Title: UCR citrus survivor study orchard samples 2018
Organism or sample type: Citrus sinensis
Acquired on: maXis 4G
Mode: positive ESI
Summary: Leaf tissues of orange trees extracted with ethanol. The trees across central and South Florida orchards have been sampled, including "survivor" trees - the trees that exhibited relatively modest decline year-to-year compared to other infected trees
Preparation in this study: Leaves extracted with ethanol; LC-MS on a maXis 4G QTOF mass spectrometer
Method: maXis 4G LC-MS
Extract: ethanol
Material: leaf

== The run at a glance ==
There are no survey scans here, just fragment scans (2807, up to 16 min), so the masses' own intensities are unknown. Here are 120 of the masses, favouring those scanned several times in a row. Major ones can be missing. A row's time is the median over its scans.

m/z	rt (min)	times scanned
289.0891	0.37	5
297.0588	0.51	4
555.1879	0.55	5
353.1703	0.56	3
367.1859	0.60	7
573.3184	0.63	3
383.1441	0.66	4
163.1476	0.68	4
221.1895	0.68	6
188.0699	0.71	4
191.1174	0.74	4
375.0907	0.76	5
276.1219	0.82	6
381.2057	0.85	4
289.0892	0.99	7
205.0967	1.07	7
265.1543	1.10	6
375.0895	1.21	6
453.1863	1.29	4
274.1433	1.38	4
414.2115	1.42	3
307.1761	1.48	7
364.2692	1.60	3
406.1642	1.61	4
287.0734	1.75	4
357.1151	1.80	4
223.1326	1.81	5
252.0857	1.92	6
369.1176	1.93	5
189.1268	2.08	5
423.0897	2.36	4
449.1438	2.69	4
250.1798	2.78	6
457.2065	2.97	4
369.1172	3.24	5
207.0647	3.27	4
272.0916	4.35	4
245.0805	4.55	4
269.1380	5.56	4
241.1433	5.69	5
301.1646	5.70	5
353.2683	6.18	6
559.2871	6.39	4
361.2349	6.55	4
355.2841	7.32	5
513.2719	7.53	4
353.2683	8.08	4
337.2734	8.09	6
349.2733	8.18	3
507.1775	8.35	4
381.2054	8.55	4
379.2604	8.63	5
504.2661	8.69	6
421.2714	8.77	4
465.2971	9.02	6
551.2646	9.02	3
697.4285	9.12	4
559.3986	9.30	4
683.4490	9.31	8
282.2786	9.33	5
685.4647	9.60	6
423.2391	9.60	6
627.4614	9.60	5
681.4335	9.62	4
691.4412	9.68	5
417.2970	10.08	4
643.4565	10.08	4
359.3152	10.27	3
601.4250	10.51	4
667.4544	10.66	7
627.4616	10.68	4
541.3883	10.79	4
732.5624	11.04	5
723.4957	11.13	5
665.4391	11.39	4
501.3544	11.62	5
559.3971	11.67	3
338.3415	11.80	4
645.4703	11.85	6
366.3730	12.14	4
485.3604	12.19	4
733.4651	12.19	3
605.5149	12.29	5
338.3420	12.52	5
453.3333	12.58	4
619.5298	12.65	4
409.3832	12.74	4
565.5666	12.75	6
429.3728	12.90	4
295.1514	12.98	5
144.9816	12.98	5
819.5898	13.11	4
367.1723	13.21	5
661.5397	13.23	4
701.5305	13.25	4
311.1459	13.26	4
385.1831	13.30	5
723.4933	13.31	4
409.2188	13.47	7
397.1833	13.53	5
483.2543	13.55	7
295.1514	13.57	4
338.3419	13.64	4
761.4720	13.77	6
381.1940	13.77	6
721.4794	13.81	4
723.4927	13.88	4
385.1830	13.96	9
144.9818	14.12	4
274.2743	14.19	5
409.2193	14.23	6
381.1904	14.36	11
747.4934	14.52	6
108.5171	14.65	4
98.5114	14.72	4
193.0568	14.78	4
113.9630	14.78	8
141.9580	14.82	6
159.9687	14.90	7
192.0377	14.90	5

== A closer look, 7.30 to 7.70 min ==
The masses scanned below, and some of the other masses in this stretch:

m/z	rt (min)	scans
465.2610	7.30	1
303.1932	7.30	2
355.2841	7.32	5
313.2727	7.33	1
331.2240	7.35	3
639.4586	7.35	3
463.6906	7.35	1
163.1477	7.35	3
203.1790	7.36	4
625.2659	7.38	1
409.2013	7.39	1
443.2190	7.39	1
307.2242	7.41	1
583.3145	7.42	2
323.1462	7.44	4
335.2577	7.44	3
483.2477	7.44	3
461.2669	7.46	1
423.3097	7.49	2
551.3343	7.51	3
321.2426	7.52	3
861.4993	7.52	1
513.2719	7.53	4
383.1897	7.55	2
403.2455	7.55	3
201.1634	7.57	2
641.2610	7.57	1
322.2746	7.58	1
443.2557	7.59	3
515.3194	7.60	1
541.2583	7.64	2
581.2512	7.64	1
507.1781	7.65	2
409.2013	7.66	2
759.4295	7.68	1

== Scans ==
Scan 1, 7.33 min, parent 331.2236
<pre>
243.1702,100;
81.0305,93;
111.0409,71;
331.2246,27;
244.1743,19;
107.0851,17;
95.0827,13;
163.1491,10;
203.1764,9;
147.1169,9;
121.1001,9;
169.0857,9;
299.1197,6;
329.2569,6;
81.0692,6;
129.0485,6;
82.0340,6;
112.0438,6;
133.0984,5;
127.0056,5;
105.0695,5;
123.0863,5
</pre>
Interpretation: Peaks explained: 243.1702 C15H24NaO+, 147.1169 C11H15+, 121.1001 C9H13+, 111.0409 C4H8NaO2+, 107.0851 C8H11+, 81.0305 C3H6NaO+. Ion formula probably C19H32NaO3+. Class: Prenol lipids.
Chance of each structure for C19H32O3 [M+Na]+: 0.23 CC1=CC2C(CC1OC(=O)C(C)C)C(C)CCC2C(C)(C)O | 0.77 other

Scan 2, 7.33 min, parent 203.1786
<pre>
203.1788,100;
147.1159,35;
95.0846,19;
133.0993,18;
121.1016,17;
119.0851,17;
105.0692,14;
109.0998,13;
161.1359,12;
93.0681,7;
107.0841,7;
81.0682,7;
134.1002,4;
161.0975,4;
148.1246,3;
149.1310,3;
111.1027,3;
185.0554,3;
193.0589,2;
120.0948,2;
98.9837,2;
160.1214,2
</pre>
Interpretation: Precursor loses C4H8 to 147.1159. Composition C15H23+; not identified further. This scan alone may not settle the call.
Chance of each structure for C15H24O [M+H-H2O]+: 0.20 b-Caryophyllene oxide, C=C1CCC2OC2(C)CCC2C1CC2(C)C | 0.06 C=C1CCC(C(C)C)=CC2C1CCC2(C)O | 0.74 other

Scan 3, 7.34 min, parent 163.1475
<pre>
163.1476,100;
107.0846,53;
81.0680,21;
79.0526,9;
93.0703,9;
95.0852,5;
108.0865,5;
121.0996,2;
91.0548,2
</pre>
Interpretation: Precursor loses C4H8 to 107.0846, C5H8 to 95.0852. Composition C12H19+; not identified further. This scan alone may not settle the call.

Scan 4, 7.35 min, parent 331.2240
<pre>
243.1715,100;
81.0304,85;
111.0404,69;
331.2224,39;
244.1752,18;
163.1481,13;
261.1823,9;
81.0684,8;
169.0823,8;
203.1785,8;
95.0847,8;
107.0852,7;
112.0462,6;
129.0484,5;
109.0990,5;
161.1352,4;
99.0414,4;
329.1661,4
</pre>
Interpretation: Assigned ions: 261.1823 C15H26NaO2+, 243.1715 C15H24NaO+, 169.0823 C7H14NaO3+, 163.1481 C12H19+, 111.0404 C4H8NaO2+, 81.0304 C3H6NaO+. Likely formula C19H32O3 ([M+Na]+, ion C19H32NaO3+). Class: Prenol lipids.
Chance of each structure for C19H32O3 [M+Na]+: 0.23 CC1=CC2C(CC1OC(=O)C(C)C)C(C)CCC2C(C)(C)O | 0.77 other

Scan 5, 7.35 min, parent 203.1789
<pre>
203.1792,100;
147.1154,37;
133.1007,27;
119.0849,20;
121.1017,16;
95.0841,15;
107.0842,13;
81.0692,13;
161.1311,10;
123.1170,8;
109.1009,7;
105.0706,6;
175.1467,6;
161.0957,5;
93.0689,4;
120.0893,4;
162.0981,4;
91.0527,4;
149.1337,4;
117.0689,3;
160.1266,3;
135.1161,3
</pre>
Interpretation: Precursor loses C2H4 to 175.1467, C3H6 to 161.1311, C4H8 to 147.1154. Likely formula C15H24O ([M+H-H2O]+, ion C15H23+). This scan alone may not settle the call.
Chance of each structure for C15H24O [M+H-H2O]+: 0.15 CC1=C2C=C(C(C)C)CCC2(C)C(O)CC1 | 0.10 CC(C)C1=CC2=C(CCC2(C)O)C(C)CC1 | 0.75 other

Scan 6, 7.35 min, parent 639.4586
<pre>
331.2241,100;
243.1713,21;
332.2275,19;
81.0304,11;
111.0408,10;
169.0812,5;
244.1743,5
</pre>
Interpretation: Elutes with scan 4, and together they fit one molecule, C19H32O3, as [M+Na]+ there and [2M+Na]+ here. So this ion is probably C38H64NaO6+.

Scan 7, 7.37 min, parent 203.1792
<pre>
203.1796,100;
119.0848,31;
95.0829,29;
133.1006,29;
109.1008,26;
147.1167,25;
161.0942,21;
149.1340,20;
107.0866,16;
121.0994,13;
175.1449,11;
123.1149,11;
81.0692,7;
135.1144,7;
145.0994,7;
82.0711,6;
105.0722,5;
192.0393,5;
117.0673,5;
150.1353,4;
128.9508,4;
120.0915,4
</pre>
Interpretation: Precursor loses C4H8 to 147.1167. Composition C15H23+; not identified further. This scan alone may not settle the call.

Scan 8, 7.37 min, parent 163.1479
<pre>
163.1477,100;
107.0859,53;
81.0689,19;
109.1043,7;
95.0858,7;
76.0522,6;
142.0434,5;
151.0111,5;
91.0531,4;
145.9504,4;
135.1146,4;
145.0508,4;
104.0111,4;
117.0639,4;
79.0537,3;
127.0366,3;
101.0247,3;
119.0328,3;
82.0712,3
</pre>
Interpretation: Precursor loses C4H8 to 107.0859, C5H8 to 95.0858. Composition C12H19+; not identified further. This scan alone may not settle the call.

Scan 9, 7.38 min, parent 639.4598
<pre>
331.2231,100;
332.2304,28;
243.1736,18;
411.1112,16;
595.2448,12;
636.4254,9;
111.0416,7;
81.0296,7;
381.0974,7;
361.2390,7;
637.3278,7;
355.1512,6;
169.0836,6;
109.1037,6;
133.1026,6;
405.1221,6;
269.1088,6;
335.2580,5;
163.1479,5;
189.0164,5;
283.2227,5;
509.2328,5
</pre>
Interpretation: Appears at about the same time as scan 4, and the two masses fit one molecule, C19H32O3, as [M+Na]+ there and [2M+Na]+ here. That would make the ion C38H64NaO6+.

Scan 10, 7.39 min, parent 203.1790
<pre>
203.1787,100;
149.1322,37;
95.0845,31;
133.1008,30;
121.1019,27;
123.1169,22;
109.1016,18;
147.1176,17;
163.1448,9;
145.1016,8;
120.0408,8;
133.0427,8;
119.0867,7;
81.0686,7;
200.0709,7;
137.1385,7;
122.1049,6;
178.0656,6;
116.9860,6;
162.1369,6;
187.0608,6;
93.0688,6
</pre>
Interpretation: Fragments: 149.1322 C11H17+, 133.1008 C10H13+, 123.1169 C9H15+, 95.0845 C7H11+. Composition C15H23+; not identified further.

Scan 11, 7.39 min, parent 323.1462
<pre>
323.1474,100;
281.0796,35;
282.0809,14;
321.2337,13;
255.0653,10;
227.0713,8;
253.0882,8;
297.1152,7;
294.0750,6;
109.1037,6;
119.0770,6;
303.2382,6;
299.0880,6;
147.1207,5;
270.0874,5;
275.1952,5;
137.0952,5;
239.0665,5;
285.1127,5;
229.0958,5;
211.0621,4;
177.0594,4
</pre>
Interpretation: Not annotated.

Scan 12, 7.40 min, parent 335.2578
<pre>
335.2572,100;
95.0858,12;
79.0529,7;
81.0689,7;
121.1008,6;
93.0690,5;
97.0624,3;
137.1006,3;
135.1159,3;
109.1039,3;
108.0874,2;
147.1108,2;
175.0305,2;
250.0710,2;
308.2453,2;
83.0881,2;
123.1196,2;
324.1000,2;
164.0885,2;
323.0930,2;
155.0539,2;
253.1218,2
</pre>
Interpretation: Composition C21H35O3+; not identified further.

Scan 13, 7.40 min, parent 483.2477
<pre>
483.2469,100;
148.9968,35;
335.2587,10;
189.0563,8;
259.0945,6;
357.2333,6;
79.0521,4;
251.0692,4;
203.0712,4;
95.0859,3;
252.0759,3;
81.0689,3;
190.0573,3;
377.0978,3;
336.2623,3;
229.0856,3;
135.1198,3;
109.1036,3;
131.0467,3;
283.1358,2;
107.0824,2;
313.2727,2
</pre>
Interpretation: Tentatively CCC=CCC=CCC=CCCCCCCCC(=O)OCC(O)COP(=O)(O)OCC or a related isomer (C23H41O7P, [M+Na]+). Class: Glycerophospholipids. This scan alone may not settle the call.
Chance of each structure for C23H41O7P [M+Na]+: 0.39 CCC=CCC=CCC=CCCCCCCCC(=O)OCC(O)COP(=O)(O)OCC | 0.61 other

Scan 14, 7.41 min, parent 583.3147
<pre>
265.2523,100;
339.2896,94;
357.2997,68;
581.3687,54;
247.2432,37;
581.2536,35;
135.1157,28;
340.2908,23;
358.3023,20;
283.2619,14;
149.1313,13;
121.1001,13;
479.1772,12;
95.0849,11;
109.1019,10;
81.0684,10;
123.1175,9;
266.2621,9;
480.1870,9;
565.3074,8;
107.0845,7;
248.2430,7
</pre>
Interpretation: Ion formula probably C27H51O11S+. This scan alone may not settle the call.

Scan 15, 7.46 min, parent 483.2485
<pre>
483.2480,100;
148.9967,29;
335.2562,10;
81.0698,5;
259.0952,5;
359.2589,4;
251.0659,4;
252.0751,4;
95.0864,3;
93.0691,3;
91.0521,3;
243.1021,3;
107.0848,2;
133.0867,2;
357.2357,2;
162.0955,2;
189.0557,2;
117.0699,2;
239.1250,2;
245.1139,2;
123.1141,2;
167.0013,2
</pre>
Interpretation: Tentatively CCC=CCC=CCC=CCCCCCCCC(=O)OCC(O)COP(=O)(O)OCC or a related isomer (C23H41O7P, [M+Na]+). Class: Glycerophospholipids. This scan alone may not settle the call.
Chance of each structure for C23H41O7P [M+Na]+: 0.35 CCC=CCC=CCC=CCCCCCCCC(=O)OCC(O)COP(=O)(O)OCC | 0.65 other

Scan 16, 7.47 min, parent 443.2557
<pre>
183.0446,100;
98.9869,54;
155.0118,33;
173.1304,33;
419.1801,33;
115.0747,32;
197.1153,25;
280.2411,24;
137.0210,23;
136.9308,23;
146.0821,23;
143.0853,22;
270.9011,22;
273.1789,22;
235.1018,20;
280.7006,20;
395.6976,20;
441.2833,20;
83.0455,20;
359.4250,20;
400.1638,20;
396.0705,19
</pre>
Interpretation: Fragments with one fitting formula: 143.0853 C11H11+, 115.0747 C6H11O2+.

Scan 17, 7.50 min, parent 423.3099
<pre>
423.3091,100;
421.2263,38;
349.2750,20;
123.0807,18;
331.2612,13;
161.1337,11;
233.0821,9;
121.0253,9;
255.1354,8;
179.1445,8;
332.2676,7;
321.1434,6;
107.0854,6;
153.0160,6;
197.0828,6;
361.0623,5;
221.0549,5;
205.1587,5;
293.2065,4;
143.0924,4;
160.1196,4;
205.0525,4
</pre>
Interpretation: Ion formula probably C25H43O5+.

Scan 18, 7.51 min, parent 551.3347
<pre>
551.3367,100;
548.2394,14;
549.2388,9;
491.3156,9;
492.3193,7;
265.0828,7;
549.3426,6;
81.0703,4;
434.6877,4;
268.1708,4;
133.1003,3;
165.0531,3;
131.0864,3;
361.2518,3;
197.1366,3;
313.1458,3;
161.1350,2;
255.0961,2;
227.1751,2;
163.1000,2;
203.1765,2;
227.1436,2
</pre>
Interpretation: Fragments with one fitting formula: 133.1003 C10H13+, 81.0703 C6H9+.

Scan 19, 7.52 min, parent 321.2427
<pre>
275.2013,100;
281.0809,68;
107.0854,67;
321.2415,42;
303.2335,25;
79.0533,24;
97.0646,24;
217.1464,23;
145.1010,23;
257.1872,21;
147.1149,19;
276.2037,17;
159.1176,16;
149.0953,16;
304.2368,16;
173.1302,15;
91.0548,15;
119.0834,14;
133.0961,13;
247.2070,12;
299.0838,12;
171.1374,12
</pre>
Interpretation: Precursor loses C2H6O to 275.2013. Fragments: 145.1010 C11H13+, 107.0854 C8H11+, 97.0646 C6H9O+, 79.0533 C6H7+. Ion formula probably C20H33O3+.

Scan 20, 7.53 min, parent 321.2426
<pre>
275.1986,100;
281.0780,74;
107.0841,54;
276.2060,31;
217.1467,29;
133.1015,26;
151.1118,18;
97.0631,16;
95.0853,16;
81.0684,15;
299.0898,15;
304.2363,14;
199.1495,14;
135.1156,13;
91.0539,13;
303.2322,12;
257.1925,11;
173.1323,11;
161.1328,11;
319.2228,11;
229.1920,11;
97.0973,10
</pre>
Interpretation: Precursor loses H2O to 303.2322. Fragment formulas: 275.1986 C18H27O2+, 151.1118 C10H15O+, 133.1015 C10H13+. Ion formula probably C20H33O3+.

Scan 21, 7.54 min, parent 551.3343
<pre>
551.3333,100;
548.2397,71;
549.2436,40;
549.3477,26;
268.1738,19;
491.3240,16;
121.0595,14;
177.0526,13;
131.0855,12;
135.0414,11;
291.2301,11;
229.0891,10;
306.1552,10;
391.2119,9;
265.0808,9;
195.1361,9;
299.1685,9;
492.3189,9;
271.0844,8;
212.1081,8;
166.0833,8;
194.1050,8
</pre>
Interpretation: Ion formula probably C32H48NaO6+. This scan alone may not settle the call. Some main peaks are unassigned, so the spectrum may be mixed.

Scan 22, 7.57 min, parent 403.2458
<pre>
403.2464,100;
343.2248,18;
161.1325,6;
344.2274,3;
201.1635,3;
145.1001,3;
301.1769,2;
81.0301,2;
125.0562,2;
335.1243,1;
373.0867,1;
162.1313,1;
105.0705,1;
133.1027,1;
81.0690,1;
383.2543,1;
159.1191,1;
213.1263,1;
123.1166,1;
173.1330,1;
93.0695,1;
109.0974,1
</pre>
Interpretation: Precursor loses C2H4O2 to 343.2248. Fragments with one fitting formula: 161.1325 C12H17+, 145.1001 C11H13+, 81.0690 C6H9+.

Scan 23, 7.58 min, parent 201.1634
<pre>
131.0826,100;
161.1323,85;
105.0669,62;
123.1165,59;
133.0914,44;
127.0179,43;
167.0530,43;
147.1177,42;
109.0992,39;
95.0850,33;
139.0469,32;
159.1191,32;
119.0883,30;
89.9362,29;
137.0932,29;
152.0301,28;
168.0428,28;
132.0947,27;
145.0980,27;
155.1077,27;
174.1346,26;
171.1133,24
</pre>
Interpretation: Precursor loses C6H6 to 123.1165. Fragments with one fitting formula: 161.1323 C12H17+, 123.1165 C9H15+, 95.0850 C7H11+.

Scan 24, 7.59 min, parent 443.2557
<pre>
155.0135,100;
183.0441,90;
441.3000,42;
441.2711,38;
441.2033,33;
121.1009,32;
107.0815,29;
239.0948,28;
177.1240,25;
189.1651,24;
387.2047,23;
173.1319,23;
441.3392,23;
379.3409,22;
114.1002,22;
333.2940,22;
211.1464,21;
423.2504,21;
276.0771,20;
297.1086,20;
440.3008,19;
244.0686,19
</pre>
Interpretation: Fragments with one fitting formula: 173.1319 C13H17+, 121.1009 C9H13+, 107.0815 C3H11N2O2+.

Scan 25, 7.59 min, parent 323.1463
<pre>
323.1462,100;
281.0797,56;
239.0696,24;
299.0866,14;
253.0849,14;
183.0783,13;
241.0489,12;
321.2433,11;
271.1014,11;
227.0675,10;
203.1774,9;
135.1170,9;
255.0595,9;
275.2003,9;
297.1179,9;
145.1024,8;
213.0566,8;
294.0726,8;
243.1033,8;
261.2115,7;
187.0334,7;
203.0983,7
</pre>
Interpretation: Fragments with one fitting formula: 135.1170 C10H15+.

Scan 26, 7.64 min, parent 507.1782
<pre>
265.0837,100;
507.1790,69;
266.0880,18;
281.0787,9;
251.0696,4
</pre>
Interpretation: Fragment formulas: 281.0787 C17H13O4+, 251.0696 C16H11O3+. Ion formula probably C30H28NaO6+.

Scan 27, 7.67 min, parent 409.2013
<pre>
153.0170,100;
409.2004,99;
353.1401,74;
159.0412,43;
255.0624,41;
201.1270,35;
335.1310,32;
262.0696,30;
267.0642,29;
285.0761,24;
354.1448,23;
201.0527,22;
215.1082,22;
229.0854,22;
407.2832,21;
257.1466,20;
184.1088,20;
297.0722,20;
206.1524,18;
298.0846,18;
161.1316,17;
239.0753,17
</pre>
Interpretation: Ion formula probably C25H29O5+. This scan alone may not settle the call.

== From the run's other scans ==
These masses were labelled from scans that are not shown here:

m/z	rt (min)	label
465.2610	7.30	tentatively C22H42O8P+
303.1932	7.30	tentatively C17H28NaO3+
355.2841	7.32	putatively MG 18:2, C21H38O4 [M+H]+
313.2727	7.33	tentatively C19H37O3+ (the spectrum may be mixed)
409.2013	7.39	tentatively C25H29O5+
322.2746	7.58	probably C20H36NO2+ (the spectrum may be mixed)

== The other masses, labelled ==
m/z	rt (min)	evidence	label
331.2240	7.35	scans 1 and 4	probably C19H32O3 [M+Na]+
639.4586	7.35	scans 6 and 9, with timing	probably [2M+Na]+ of the molecule that gives 331.2240 (C19H32O3)
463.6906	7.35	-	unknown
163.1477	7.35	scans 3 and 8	probably C12H19+
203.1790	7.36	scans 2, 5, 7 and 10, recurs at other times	probably C15H24O [M+H-H2O]+ (perhaps background, or a peak's tail)
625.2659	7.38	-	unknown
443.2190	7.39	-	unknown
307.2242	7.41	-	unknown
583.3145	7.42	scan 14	tentatively C27H51O11S+
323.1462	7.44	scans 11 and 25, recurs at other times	unknown (perhaps background, or a peak's tail)
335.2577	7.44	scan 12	probably C21H35O3+
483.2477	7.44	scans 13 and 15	tentatively CCC=CCC=CCC=CCCCCCCCC(=O)OCC(O)COP(=O)(O)OCC or an isomer, C23H41O7P [M+Na]+
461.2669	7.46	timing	probably [M+H]+ of the molecule that gives 483.2477 (tentatively CCC=CCC=CCC=CCCCCCCCC(=O)OCC(O)COP(=O)(O)OCC or an isomer)
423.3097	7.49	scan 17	tentatively C25H43O5+
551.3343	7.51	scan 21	tentatively C32H48NaO6+ (the spectrum may be mixed)
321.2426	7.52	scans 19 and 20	tentatively C20H33O3+
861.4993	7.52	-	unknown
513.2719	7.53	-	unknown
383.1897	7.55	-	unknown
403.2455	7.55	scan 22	unknown
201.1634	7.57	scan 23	unknown
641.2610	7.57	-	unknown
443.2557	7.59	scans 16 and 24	unknown
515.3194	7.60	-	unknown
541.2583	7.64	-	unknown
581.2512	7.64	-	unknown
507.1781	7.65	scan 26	tentatively C30H28NaO6+
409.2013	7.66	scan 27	tentatively C25H29O5+
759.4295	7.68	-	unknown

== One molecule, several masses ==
- At 7.35 min, 2 masses probably come from one molecule, C19H32O3: 331.2240 [M+Na]+ and 639.4586 [2M+Na]+.
- At 7.44 min, 2 masses probably come from one molecule, tentatively CCC=CCC=CCC=CCCCCCCCC(=O)OCC(O)COP(=O)(O)OCC or an isomer (C23H41O7P): 483.2477 [M+Na]+ and 461.2669 [M+H]+.